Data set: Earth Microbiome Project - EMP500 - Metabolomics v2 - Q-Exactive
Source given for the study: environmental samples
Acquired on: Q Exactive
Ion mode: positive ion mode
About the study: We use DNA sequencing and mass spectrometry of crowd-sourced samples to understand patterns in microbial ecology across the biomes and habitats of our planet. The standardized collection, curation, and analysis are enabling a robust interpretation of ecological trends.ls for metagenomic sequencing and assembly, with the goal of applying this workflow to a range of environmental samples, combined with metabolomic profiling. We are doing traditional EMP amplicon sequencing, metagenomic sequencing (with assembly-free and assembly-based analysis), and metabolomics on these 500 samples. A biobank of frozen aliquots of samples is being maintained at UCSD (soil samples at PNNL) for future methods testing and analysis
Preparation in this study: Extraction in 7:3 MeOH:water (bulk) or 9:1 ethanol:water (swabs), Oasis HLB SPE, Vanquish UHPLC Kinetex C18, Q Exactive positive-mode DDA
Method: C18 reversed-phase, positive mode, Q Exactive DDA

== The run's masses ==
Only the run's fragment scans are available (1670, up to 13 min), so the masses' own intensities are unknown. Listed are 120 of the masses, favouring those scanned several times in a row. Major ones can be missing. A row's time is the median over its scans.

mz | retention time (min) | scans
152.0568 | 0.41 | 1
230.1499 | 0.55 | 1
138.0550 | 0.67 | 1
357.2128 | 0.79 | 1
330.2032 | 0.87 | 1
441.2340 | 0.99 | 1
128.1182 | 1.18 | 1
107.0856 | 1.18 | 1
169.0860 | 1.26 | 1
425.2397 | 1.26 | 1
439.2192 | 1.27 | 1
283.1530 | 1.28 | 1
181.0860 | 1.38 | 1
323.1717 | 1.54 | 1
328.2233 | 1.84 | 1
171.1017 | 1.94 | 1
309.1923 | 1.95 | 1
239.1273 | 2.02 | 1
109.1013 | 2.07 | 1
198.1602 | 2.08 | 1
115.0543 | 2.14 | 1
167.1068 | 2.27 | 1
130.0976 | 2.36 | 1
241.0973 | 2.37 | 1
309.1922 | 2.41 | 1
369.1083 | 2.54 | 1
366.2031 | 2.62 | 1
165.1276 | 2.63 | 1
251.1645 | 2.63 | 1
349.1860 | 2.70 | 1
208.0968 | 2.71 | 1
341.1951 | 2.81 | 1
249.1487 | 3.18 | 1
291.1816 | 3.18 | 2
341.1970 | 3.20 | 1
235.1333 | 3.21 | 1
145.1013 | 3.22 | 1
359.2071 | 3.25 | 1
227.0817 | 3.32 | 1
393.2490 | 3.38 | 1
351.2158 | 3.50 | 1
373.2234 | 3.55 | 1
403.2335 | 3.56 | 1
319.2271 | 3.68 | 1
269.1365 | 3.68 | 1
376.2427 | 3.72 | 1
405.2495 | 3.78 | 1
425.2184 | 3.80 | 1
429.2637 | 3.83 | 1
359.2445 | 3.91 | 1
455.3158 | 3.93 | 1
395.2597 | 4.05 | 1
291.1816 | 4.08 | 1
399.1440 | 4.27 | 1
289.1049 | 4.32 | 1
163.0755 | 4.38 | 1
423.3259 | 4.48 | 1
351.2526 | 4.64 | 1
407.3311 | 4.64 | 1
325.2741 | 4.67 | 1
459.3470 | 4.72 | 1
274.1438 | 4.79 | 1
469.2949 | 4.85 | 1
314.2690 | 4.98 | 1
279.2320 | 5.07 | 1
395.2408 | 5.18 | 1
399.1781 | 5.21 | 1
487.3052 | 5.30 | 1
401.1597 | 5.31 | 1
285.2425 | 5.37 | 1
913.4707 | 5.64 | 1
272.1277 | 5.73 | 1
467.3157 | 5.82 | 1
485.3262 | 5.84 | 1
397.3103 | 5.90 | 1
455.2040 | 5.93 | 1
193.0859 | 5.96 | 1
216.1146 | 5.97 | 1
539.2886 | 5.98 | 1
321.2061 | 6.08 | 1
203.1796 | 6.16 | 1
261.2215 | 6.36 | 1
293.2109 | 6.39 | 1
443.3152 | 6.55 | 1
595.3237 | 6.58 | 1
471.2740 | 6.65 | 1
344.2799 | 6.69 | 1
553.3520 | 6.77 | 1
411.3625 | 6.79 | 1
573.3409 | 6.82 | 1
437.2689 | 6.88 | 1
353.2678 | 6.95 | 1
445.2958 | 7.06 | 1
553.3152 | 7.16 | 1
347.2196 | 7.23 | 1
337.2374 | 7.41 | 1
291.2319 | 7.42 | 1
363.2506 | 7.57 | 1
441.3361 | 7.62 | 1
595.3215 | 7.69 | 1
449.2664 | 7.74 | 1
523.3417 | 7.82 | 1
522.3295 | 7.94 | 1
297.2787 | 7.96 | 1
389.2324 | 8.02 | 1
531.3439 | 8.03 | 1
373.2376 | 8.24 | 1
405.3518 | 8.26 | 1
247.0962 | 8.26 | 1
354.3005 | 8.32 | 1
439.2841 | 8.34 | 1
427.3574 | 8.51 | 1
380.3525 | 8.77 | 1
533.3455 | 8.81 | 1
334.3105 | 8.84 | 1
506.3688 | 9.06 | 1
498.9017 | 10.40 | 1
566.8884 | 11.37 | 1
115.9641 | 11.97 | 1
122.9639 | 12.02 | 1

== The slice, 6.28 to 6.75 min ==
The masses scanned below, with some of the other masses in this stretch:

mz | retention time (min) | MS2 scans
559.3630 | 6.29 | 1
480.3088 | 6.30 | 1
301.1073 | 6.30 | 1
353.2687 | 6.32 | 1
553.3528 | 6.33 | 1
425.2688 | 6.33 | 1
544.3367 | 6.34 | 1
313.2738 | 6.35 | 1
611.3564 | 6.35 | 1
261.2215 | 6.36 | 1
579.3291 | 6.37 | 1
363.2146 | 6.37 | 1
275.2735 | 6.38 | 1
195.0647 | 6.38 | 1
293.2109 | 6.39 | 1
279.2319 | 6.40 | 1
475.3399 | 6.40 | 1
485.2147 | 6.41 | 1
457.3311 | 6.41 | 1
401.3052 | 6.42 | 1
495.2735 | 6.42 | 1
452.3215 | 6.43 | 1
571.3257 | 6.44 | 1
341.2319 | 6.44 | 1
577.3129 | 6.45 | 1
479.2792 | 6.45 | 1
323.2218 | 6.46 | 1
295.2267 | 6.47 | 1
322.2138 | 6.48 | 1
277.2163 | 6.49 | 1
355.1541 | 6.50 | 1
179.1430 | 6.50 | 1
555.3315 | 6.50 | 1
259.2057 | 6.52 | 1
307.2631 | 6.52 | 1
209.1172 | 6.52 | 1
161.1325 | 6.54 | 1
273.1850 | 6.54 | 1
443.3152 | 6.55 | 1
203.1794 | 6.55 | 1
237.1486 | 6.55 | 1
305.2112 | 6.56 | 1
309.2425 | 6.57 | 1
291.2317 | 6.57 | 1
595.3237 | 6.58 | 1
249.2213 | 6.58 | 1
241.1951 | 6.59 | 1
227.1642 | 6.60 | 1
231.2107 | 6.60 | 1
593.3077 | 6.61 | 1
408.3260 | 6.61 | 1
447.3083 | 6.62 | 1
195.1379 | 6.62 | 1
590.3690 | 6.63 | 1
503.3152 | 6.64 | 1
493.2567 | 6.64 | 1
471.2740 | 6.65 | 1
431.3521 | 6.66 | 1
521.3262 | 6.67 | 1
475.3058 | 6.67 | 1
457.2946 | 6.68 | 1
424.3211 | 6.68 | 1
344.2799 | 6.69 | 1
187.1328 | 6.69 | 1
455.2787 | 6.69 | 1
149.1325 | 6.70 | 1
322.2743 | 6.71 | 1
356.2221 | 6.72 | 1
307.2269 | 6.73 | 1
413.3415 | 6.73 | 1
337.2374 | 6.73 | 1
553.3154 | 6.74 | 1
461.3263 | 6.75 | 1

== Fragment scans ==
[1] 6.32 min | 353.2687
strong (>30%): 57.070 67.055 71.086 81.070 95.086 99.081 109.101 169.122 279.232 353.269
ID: The ion is C21H37O4+. Estimated probability 1.00.
Fragment ions:
m/z 353.269 C21H37O4+ (precursor)
m/z 279.232 C18H31O2+ loss of C3H6O2
m/z 169.122 C10H17O2+
m/z 109.101 C8H13+
m/z 99.081 C6H11O+
m/z 95.086 C7H11+
m/z 81.070 C6H9+
m/z 71.086 C5H11+
m/z 67.055 C5H7+
m/z 57.070 C4H9+

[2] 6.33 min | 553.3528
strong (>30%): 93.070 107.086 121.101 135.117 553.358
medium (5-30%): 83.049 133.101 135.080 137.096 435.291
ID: Best ion formula, uncertain: C34H49O6+. Estimated probability 0.70.
Fragment ions:
m/z 553.358 C34H49O6+ (precursor)
m/z 435.291 C29H39O3+
m/z 137.096 C9H13O+
m/z 135.080 C9H11O+
m/z 107.086 C8H11+
m/z 93.070 C7H9+
m/z 83.049 C5H7O+

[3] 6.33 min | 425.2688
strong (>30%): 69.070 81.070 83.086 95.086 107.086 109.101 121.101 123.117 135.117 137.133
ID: Best ion formula, uncertain: C27H37O4+. Estimated probability 0.81.
Fragment ions:
m/z 137.133 C10H17+
m/z 109.101 C8H13+
m/z 107.086 C8H11+
m/z 95.086 C7H11+
m/z 83.086 C6H11+
m/z 81.070 C6H9+
m/z 69.070 C5H9+

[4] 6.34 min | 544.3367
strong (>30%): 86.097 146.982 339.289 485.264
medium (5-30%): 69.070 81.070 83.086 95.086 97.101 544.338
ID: [M+Na]+ of LPC 18:1, C26H52NO7P. Estimated probability 0.90.
Fragment ions:
m/z 544.338 C26H52NNaO7P+ (precursor)
m/z 485.264 C23H43NaO7P+ loss of C3H9N
m/z 339.289 C21H39O3+
m/z 146.982 C2H5NaO4P+
m/z 97.101 C7H13+
m/z 95.086 C7H11+
m/z 86.097 C5H12N+
m/z 83.086 C6H11+
m/z 81.070 C6H9+
m/z 69.070 C5H9+

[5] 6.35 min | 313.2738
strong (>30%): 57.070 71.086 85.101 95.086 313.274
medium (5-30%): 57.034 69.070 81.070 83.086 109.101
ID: The ion is C19H37O3+. Estimated probability 1.00. Class: Glycerolipids.
Fragment ions:
m/z 313.274 C19H37O3+ (precursor)
m/z 109.101 C8H13+
m/z 95.086 C7H11+
m/z 85.101 C6H13+
m/z 83.086 C6H11+
m/z 81.070 C6H9+
m/z 71.086 C5H11+
m/z 69.070 C5H9+
m/z 57.070 C4H9+
m/z 57.034 C3H5O+

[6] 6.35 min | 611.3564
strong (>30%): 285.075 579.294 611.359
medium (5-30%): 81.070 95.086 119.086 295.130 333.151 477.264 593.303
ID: Best ion formula, uncertain: C34H52NaO8+. Estimated probability 0.53.
Fragment ions:
m/z 611.359 C34H52NaO8+ (precursor)
m/z 333.151 C13H26NaO8+
m/z 295.130 C17H20NaO3+
m/z 285.075 C16H13O5+
m/z 119.086 C9H11+
m/z 95.086 C7H11+
m/z 81.070 C6H9+

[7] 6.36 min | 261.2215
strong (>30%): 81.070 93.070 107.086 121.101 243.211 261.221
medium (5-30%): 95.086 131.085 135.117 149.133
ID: A weak lead: FA 18:3, C18H30O2, [M+H-H2O]+. Estimated probability 0.54.
Fragment ions:
m/z 261.221 C18H29O+ (precursor)
m/z 243.211 C18H27+ loss of H2O
m/z 149.133 C11H17+
m/z 131.085 C10H11+
m/z 107.086 C8H11+
m/z 95.086 C7H11+
m/z 93.070 C7H9+
m/z 81.070 C6H9+

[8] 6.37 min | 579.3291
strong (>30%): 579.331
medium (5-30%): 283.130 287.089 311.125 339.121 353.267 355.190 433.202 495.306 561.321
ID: Best ion formula, uncertain: C33H48NaO7+. Estimated probability 0.55.
Fragment ions:
m/z 579.331 C33H48NaO7+ (precursor)
m/z 561.321 C33H46NaO6+ loss of H2O
m/z 355.190 C22H27O4+
m/z 353.267 C19H38NaO4+
m/z 339.121 C18H20NaO5+
m/z 311.125 C17H20NaO4+
m/z 287.089 C14H16NaO5+
m/z 283.130 C16H20NaO3+

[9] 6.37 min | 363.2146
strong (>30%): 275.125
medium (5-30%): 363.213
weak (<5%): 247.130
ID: Best ion formula, uncertain: C19H32NaO5+. Estimated probability 0.60.
Fragment ions:
m/z 363.213 C19H32NaO5+ (precursor)
m/z 275.125 C14H20NaO4+ loss of C5H12O

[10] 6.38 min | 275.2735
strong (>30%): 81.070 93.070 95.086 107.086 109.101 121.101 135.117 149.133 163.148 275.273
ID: The ion is C20H35+. Estimated probability 1.00.
Fragment ions:
m/z 275.273 C20H35+ (precursor)
m/z 163.148 C12H19+
m/z 149.133 C11H17+
m/z 109.101 C8H13+
m/z 107.086 C8H11+
m/z 95.086 C7H11+
m/z 93.070 C7H9+
m/z 81.070 C6H9+

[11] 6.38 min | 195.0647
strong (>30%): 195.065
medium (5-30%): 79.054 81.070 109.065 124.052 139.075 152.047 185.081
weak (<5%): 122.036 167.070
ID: Likely 3,4,5-Trimethoxybenzoic acid, COc1cc(C(=O)O)cc(OC)c1OC or a close isomer (C10H12O5, [M+H-H2O]+). Estimated probability 0.89.
Fragment ions:
m/z 195.065 C10H11O4+ (precursor)
m/z 167.070 C9H11O3+ loss of CO
m/z 152.047 C8H8O3+•
m/z 139.075 C8H11O2+ loss of C2O2
m/z 124.052 C7H8O2+•
m/z 122.036 C7H6O2+•
m/z 109.065 C7H9O+ loss of C3H2O3
m/z 81.070 C6H9+
m/z 79.054 C6H7+
Ranked candidates for C10H12O5 [M+H-H2O]+:
3,4,5-Trimethoxybenzoic acid, COc1cc(C(=O)O)cc(OC)c1OC (0.46)
other (0.54)

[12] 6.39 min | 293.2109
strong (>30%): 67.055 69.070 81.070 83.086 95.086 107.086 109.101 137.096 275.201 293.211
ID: The ion is C18H29O3+. Estimated probability 1.00.
Fragment ions:
m/z 293.211 C18H29O3+ (precursor)
m/z 275.201 C18H27O2+ loss of H2O
m/z 137.096 C9H13O+
m/z 109.101 C8H13+
m/z 107.086 C8H11+
m/z 95.086 C7H11+
m/z 83.086 C6H11+
m/z 81.070 C6H9+
m/z 69.070 C5H9+
m/z 67.055 C5H7+

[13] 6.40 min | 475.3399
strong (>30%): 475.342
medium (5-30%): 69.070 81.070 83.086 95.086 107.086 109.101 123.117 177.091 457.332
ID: By mass alone: 109.101 C8H13+, 107.086 C8H11+, 95.086 C7H11+, 83.086 C6H11+, 81.070 C6H9+, 69.070 C5H9+. Ranked ion formulas (unconfirmed): C27H48NaO5+ 0.39.

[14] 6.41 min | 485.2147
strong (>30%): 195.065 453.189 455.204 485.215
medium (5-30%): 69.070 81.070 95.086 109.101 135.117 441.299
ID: Best ion formula, uncertain: C25H34NaO8+. Estimated probability 0.75.
Fragment ions:
m/z 485.215 C25H34NaO8+ (precursor)
m/z 455.204 C24H32NaO7+ loss of CH2O
m/z 453.189 C24H30NaO7+ loss of CH4O
m/z 195.065 C10H11O4+
m/z 109.101 C8H13+
m/z 95.086 C7H11+
m/z 81.070 C6H9+
m/z 69.070 C5H9+

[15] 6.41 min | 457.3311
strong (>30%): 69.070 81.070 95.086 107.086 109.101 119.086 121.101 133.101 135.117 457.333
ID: The ion is C29H45O4+. A better scan would help confirm this. Estimated probability 0.98.
Fragment ions:
m/z 457.333 C29H45O4+ (precursor)
m/z 119.086 C9H11+
m/z 109.101 C8H13+
m/z 107.086 C8H11+
m/z 95.086 C7H11+
m/z 81.070 C6H9+
m/z 69.070 C5H9+

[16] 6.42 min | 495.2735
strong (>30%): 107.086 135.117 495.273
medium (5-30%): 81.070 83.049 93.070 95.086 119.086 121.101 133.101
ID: Ranked ion formulas (unconfirmed): C30H39O6+ 0.55; C22H43N2O8S+ 0.14. Assuming C30H39O6+: fragments: 119.086 C9H11+, 107.086 C8H11+, 95.086 C7H11+, 93.070 C7H9+, 83.049 C5H7O+, 81.070 C6H9+.

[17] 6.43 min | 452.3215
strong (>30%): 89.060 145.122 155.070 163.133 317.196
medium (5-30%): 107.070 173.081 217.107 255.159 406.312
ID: Tentatively Bis[2-(2-butoxyethoxy)ethyl] hexandioate, CCCCOCCOCCOC(=O)CCCCC(=O)OCCOCCOCCCC (C22H42O8, [M+NH4]+). Estimated probability 0.69.
Fragment ions:
m/z 217.107 C10H17O5+
m/z 173.081 C8H13O4+
m/z 163.133 C8H19O3+
m/z 155.070 C8H11O3+
m/z 145.122 C8H17O2+
m/z 107.070 C4H11O3+
m/z 89.060 C4H9O2+
Ranked candidates for C22H42O8 [M+NH4]+:
Bis[2-(2-butoxyethoxy)ethyl] hexandioate, CCCCOCCOCCOC(=O)CCCCC(=O)OCCOCCOCCCC (0.69)
bis[2-(2-butoxyethoxy)ethyl] 2-propylpropanedioate, CCCCOCCOCCOC(=O)C(CCC)C(=O)OCCOCCOCCCC (0.03)
other (0.28)

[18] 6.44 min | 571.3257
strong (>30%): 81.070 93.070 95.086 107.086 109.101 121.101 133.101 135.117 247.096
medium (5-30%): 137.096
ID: Best ion formula, uncertain: C33H47O8+. This ion alone may not settle the call. Estimated probability 0.71.
Fragment ions:
m/z 247.096 C14H15O4+
m/z 137.096 C9H13O+
m/z 109.101 C8H13+
m/z 107.086 C8H11+
m/z 95.086 C7H11+
m/z 93.070 C7H9+
m/z 81.070 C6H9+

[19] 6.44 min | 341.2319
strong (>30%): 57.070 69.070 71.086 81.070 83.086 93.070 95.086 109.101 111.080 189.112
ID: Best ion formula, uncertain: C19H33O5+. Estimated probability 0.56.
Fragment ions:
m/z 189.112 C9H17O4+
m/z 111.080 C7H11O+
m/z 109.101 C8H13+
m/z 95.086 C7H11+
m/z 93.070 C7H9+
m/z 83.086 C6H11+
m/z 81.070 C6H9+
m/z 71.086 C5H11+
m/z 69.070 C5H9+
m/z 57.070 C4H9+

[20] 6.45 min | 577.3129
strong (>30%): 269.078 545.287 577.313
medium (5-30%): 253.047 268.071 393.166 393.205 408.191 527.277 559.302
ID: Neutral losses: H2O to 559.302, CH4O to 545.287. Ranked ion formulas (unconfirmed): C33H46NaO7+ 0.36.

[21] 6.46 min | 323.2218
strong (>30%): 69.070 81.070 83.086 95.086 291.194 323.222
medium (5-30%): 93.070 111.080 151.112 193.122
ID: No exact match. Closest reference: FA 18:3;O ([M+H]+ 295.2268), shifted by +27.9949 (+CO). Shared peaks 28, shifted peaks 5. Formula C19H30O4, [M+H]+. The link is tentative.
Fragment ions:
m/z 323.222 C19H31O4+ (precursor)
m/z 193.122 C12H17O2+
m/z 151.112 C10H15O+
m/z 111.080 C7H11O+
m/z 95.086 C7H11+
m/z 93.070 C7H9+
m/z 83.086 C6H11+
m/z 81.070 C6H9+
m/z 69.070 C5H9+

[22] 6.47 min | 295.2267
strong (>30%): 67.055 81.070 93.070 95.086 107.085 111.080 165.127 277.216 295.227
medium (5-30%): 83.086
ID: The ion is C18H31O3+. Estimated probability 1.00.
Fragment ions:
m/z 295.227 C18H31O3+ (precursor)
m/z 277.216 C18H29O2+ loss of H2O
m/z 165.127 C11H17O+
m/z 111.080 C7H11O+
m/z 107.085 C8H11+
m/z 95.086 C7H11+
m/z 93.070 C7H9+
m/z 83.086 C6H11+
m/z 81.070 C6H9+
m/z 67.055 C5H7+

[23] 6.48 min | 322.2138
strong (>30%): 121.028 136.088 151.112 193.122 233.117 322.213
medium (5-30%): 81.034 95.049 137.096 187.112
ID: Ranked ion formulas (unconfirmed): C15H33NO4P+ 0.53. Assuming C15H33NO4P+: fragments: 151.112 C10H15O+, 137.096 C9H13O+, 95.049 C6H7O+, 81.034 C5H5O+.

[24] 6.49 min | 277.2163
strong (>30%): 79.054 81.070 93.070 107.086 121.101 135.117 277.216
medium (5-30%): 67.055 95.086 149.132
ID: The ion is C18H29O2+. Estimated probability 1.00.
Fragment ions:
m/z 277.216 C18H29O2+ (precursor)
m/z 149.132 C11H17+
m/z 107.086 C8H11+
m/z 95.086 C7H11+
m/z 93.070 C7H9+
m/z 81.070 C6H9+
m/z 79.054 C6H7+
m/z 67.055 C5H7+

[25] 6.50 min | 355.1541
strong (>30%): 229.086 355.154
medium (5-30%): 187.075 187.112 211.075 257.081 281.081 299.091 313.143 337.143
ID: The ion is C21H23O5+. Estimated probability 0.99.
Fragment ions:
m/z 355.154 C21H23O5+ (precursor)
m/z 337.143 C21H21O4+ loss of H2O
m/z 313.143 C19H21O4+ loss of C2H2O
m/z 299.091 C17H15O5+ loss of C4H8
m/z 281.081 C17H13O4+ loss of C4H10O
m/z 257.081 C15H13O4+ loss of C6H10O
m/z 229.086 C14H13O3+
m/z 211.075 C14H11O2+
m/z 187.112 C13H15O+
m/z 187.075 C12H11O2+

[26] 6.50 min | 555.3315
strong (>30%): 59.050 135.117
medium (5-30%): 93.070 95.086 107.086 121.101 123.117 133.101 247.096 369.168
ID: Ranked ion formulas (unconfirmed): C33H47O7+ 0.89; C25H51N2O9S+ 0.09. Assuming C33H47O7+: fragment formulas: 247.096 C14H15O4+, 107.086 C8H11+, 95.086 C7H11+, 93.070 C7H9+, 59.050 C3H7O+.

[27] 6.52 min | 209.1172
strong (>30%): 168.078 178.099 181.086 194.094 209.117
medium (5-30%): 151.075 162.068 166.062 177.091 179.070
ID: The ion is C12H17O3+. Estimated probability 1.00.
Fragment ions:
m/z 209.117 C12H17O3+ (precursor)
m/z 194.094 C11H14O3+•
m/z 181.086 C10H13O3+ loss of C2H4
m/z 179.070 C10H11O3+ loss of C2H6
m/z 178.099 C11H14O2+•
m/z 177.091 C11H13O2+ loss of CH4O
m/z 168.078 C9H12O3+•
m/z 166.062 C9H10O3+•
m/z 162.068 C10H10O2+•
m/z 151.075 C9H11O2+ loss of C3H6O

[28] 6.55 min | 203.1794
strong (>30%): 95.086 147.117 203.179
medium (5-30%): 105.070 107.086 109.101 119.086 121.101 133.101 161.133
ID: The ion is C15H23+. Estimated probability 1.00.
Fragment ions:
m/z 203.179 C15H23+ (precursor)
m/z 161.133 C12H17+ loss of C3H6
m/z 119.086 C9H11+ loss of C6H12
m/z 109.101 C8H13+ loss of C7H10
m/z 107.086 C8H11+ loss of C7H12
m/z 105.070 C8H9+ loss of C7H14
m/z 95.086 C7H11+

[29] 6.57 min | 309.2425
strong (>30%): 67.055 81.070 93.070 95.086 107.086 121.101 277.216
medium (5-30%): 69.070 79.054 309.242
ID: A weak lead: FA 18:3;O methyl ester, C19H32O3, [M+H]+. Estimated probability 0.64.
Fragment ions:
m/z 309.242 C19H33O3+ (precursor)
m/z 277.216 C18H29O2+ loss of CH4O
m/z 107.086 C8H11+
m/z 95.086 C7H11+
m/z 93.070 C7H9+
m/z 81.070 C6H9+
m/z 79.054 C6H7+
m/z 69.070 C5H9+
m/z 67.055 C5H7+

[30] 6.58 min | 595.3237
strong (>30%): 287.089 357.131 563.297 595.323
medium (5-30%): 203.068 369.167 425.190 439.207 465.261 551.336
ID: Best ion formula, uncertain: C33H48NaO8+. Estimated probability 0.76.
Fragment ions:
m/z 595.323 C33H48NaO8+ (precursor)
m/z 563.297 C32H44NaO7+ loss of CH4O
m/z 551.336 C32H48NaO6+ loss of CO2
m/z 465.261 C27H38NaO5+
m/z 369.167 C20H26NaO5+
m/z 357.131 C18H22NaO6+
m/z 287.089 C14H16NaO5+
m/z 203.068 C10H12NaO3+

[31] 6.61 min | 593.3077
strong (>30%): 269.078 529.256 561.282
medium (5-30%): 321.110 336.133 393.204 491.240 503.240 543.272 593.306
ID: Neutral losses: CH4O to 561.282. Ranked ion formulas (unconfirmed): C33H46NaO8+ 0.10.

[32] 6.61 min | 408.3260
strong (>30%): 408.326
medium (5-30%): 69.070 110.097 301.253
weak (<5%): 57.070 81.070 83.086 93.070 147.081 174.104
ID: Best ion formula, uncertain: C28H42NO+. Estimated probability 0.59.
Fragment ions:
m/z 408.326 C28H42NO+ (precursor)
m/z 301.253 C21H33O+
m/z 174.104 C12H14O+•
m/z 147.081 C10H11O+
m/z 110.097 C7H12N+
m/z 93.070 C7H9+
m/z 83.086 C6H11+
m/z 81.070 C6H9+
m/z 69.070 C5H9+
m/z 57.070 C4H9+

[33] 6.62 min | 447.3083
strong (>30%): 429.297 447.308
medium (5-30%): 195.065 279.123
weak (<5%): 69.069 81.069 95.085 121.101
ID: Neutral losses: H2O to 429.297. By mass alone: 95.085 C7H11+.

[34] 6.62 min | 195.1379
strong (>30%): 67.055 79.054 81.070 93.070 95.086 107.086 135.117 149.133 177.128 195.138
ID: The ion is C12H19O2+. Estimated probability 1.00.
Fragment ions:
m/z 195.138 C12H19O2+ (precursor)
m/z 177.128 C12H17O+ loss of H2O
m/z 149.133 C11H17+ loss of CH2O2
m/z 107.086 C8H11+ loss of C4H8O2
m/z 95.086 C7H11+
m/z 93.070 C7H9+
m/z 81.070 C6H9+
m/z 79.054 C6H7+
m/z 67.055 C5H7+

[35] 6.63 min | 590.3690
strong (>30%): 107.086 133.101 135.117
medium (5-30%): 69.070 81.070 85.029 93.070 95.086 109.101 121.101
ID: C33H52NO8+; most likely C33H48O8 as [M+NH4]+. No structure assigned. Estimated probability 0.93.
Fragment ions:
m/z 109.101 C8H13+
m/z 107.086 C8H11+
m/z 95.086 C7H11+
m/z 93.070 C7H9+
m/z 85.029 C4H5O2+
m/z 81.070 C6H9+
m/z 69.070 C5H9+

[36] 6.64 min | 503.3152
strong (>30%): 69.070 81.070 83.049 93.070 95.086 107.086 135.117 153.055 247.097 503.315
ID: The ion is best explained as C33H43O4+.
Fragment ions:
m/z 503.315 C33H43O4+ (precursor)
m/z 247.097 C14H15O4+
m/z 153.055 C8H9O3+
m/z 107.086 C8H11+
m/z 95.086 C7H11+
m/z 93.070 C7H9+
m/z 83.049 C5H7O+
m/z 81.070 C6H9+
m/z 69.070 C5H9+

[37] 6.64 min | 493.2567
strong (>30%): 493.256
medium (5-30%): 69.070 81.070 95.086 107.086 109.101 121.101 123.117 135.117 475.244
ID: Best ion formula, uncertain: C28H38NaO6+. Estimated probability 0.53.
Fragment ions:
m/z 493.256 C28H38NaO6+ (precursor)
m/z 475.244 C28H36NaO5+ loss of H2O
m/z 109.101 C8H13+
m/z 107.086 C8H11+
m/z 95.086 C7H11+
m/z 81.070 C6H9+
m/z 69.070 C5H9+

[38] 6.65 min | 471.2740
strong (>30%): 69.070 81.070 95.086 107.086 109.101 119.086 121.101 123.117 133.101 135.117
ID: C26H40NaO6+; most likely C26H40O6 as [M+Na]+. No structure assigned. Estimated probability 0.72.
Fragment ions:
m/z 119.086 C9H11+
m/z 109.101 C8H13+
m/z 107.086 C8H11+
m/z 95.086 C7H11+
m/z 81.070 C6H9+
m/z 69.070 C5H9+

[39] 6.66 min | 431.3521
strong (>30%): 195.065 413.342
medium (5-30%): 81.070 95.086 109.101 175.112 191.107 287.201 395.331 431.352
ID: The ion is C28H47O3+. Some main peaks are unassigned, so the spectrum may be mixed.

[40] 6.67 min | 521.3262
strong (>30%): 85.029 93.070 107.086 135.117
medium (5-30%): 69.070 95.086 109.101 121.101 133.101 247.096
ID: Ranked ion formulas (unconfirmed): C33H45O5+ 0.89. Assuming C33H45O5+: assigned ions: 247.096 C14H15O4+, 109.101 C8H13+, 107.086 C8H11+, 95.086 C7H11+, 93.070 C7H9+, 85.029 C4H5O2+, 69.070 C5H9+.

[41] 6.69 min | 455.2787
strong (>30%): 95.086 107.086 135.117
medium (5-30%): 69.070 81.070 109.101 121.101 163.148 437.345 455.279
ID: By mass alone: 163.148 C12H19+, 109.101 C8H13+, 107.086 C8H11+, 95.086 C7H11+, 81.070 C6H9+, 69.070 C5H9+. Ranked ion formulas (unconfirmed): C28H39O5+ 0.42.

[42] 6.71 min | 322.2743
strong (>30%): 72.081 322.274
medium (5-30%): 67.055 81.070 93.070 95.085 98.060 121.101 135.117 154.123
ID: C20H36NO2+; most likely C20H35NO2 as [M+H]+. No structure assigned. Estimated probability 0.83.
Fragment ions:
m/z 322.274 C20H36NO2+ (precursor)
m/z 154.123 C9H16NO+
m/z 98.060 C5H8NO+
m/z 95.085 C7H11+
m/z 93.070 C7H9+
m/z 81.070 C6H9+
m/z 72.081 C4H10N+
m/z 67.055 C5H7+

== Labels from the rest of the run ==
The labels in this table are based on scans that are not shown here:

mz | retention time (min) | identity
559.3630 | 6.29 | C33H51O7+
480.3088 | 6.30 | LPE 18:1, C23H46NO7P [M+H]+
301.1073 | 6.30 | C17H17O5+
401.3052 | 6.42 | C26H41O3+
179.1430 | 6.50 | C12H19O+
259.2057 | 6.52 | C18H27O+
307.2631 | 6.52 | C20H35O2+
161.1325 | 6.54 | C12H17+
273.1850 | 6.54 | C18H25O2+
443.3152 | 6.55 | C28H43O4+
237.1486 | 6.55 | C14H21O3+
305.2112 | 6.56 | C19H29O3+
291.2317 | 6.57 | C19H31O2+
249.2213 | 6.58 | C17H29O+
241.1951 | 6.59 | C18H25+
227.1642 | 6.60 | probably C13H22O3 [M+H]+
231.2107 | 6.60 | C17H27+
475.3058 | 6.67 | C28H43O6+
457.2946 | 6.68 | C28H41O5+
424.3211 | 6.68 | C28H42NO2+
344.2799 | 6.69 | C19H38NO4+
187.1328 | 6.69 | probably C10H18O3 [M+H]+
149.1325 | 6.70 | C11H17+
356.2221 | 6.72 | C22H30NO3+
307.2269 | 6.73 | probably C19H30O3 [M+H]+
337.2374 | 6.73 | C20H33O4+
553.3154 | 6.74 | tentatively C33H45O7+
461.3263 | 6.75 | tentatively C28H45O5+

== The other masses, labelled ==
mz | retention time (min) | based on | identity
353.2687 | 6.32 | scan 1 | C21H37O4+
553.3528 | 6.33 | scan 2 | tentatively C34H49O6+
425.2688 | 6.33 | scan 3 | tentatively C27H37O4+
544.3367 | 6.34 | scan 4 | LPC 18:1, C26H52NO7P [M+Na]+
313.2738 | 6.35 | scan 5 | C19H37O3+
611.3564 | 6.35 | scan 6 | tentatively C34H52NaO8+
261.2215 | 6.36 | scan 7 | tentatively FA 18:3, C18H30O2 [M+H-H2O]+
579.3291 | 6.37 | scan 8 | tentatively C33H48NaO7+
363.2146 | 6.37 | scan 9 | tentatively C19H32NaO5+
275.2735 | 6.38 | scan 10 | C20H35+
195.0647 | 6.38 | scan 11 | likely 3,4,5-Trimethoxybenzoic acid or an isomer, C10H12O5 [M+H-H2O]+
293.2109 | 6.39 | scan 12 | C18H29O3+
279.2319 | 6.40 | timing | probably [M+H]+ of the molecule that gives 261.2215 (tentatively FA 18:3)
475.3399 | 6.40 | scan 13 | unknown
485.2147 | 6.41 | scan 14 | tentatively C25H34NaO8+
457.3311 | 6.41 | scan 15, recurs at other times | probably C29H45O4+ (perhaps background, or a peak's tail)
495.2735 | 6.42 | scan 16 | unknown
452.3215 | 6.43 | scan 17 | tentatively Bis[2-(2-butoxyethoxy)ethyl] hexandioate, C22H42O8 [M+NH4]+, usually a lab contaminant
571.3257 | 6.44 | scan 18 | tentatively C33H47O8+
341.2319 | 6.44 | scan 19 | tentatively C19H33O5+
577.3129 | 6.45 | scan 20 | unknown
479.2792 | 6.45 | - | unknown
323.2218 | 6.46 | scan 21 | probably C19H30O4 [M+H]+
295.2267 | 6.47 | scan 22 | C18H31O3+
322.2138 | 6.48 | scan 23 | unknown
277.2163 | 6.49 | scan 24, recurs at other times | C18H29O2+ (perhaps background, or a peak's tail)
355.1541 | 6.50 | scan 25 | C21H23O5+
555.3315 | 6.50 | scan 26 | unknown
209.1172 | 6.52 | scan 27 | C12H17O3+
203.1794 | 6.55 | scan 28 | C15H23+
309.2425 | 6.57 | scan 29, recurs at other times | tentatively FA 18:3;O methyl ester, C19H32O3 [M+H]+ (perhaps background, or a peak's tail)
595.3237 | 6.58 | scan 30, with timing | probably [M+Na]+ of the molecule that gives 590.3690 (C33H48O8)
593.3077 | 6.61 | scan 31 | unknown
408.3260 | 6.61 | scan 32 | tentatively C28H42NO+
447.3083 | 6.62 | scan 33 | unknown
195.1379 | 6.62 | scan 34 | C12H19O2+
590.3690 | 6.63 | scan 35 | probably C33H48O8 [M+NH4]+
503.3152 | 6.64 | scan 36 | C33H43O4+
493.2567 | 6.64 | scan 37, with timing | tentatively C28H38NaO6+, though it may just be [M+2Na-H]+ of the molecule that gives 471.2740 (C26H40O6)
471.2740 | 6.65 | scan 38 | probably C26H40O6 [M+Na]+
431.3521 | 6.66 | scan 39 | probably C28H47O3+ (the spectrum may be mixed)
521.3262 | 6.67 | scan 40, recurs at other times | unknown (perhaps background, or a peak's tail)
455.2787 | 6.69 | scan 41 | unknown
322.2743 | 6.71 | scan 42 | probably C20H35NO2 [M+H]+
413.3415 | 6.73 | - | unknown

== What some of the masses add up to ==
- At 6.36 min, 2 masses probably come from one molecule, tentatively FA 18:3 (C18H30O2): 261.2215 [M+H-H2O]+ and 279.2319 [M+H]+.
- At 6.63 min, 2 masses probably come from one molecule, C33H48O8: 590.3690 [M+NH4]+ and 595.3237 [M+Na]+.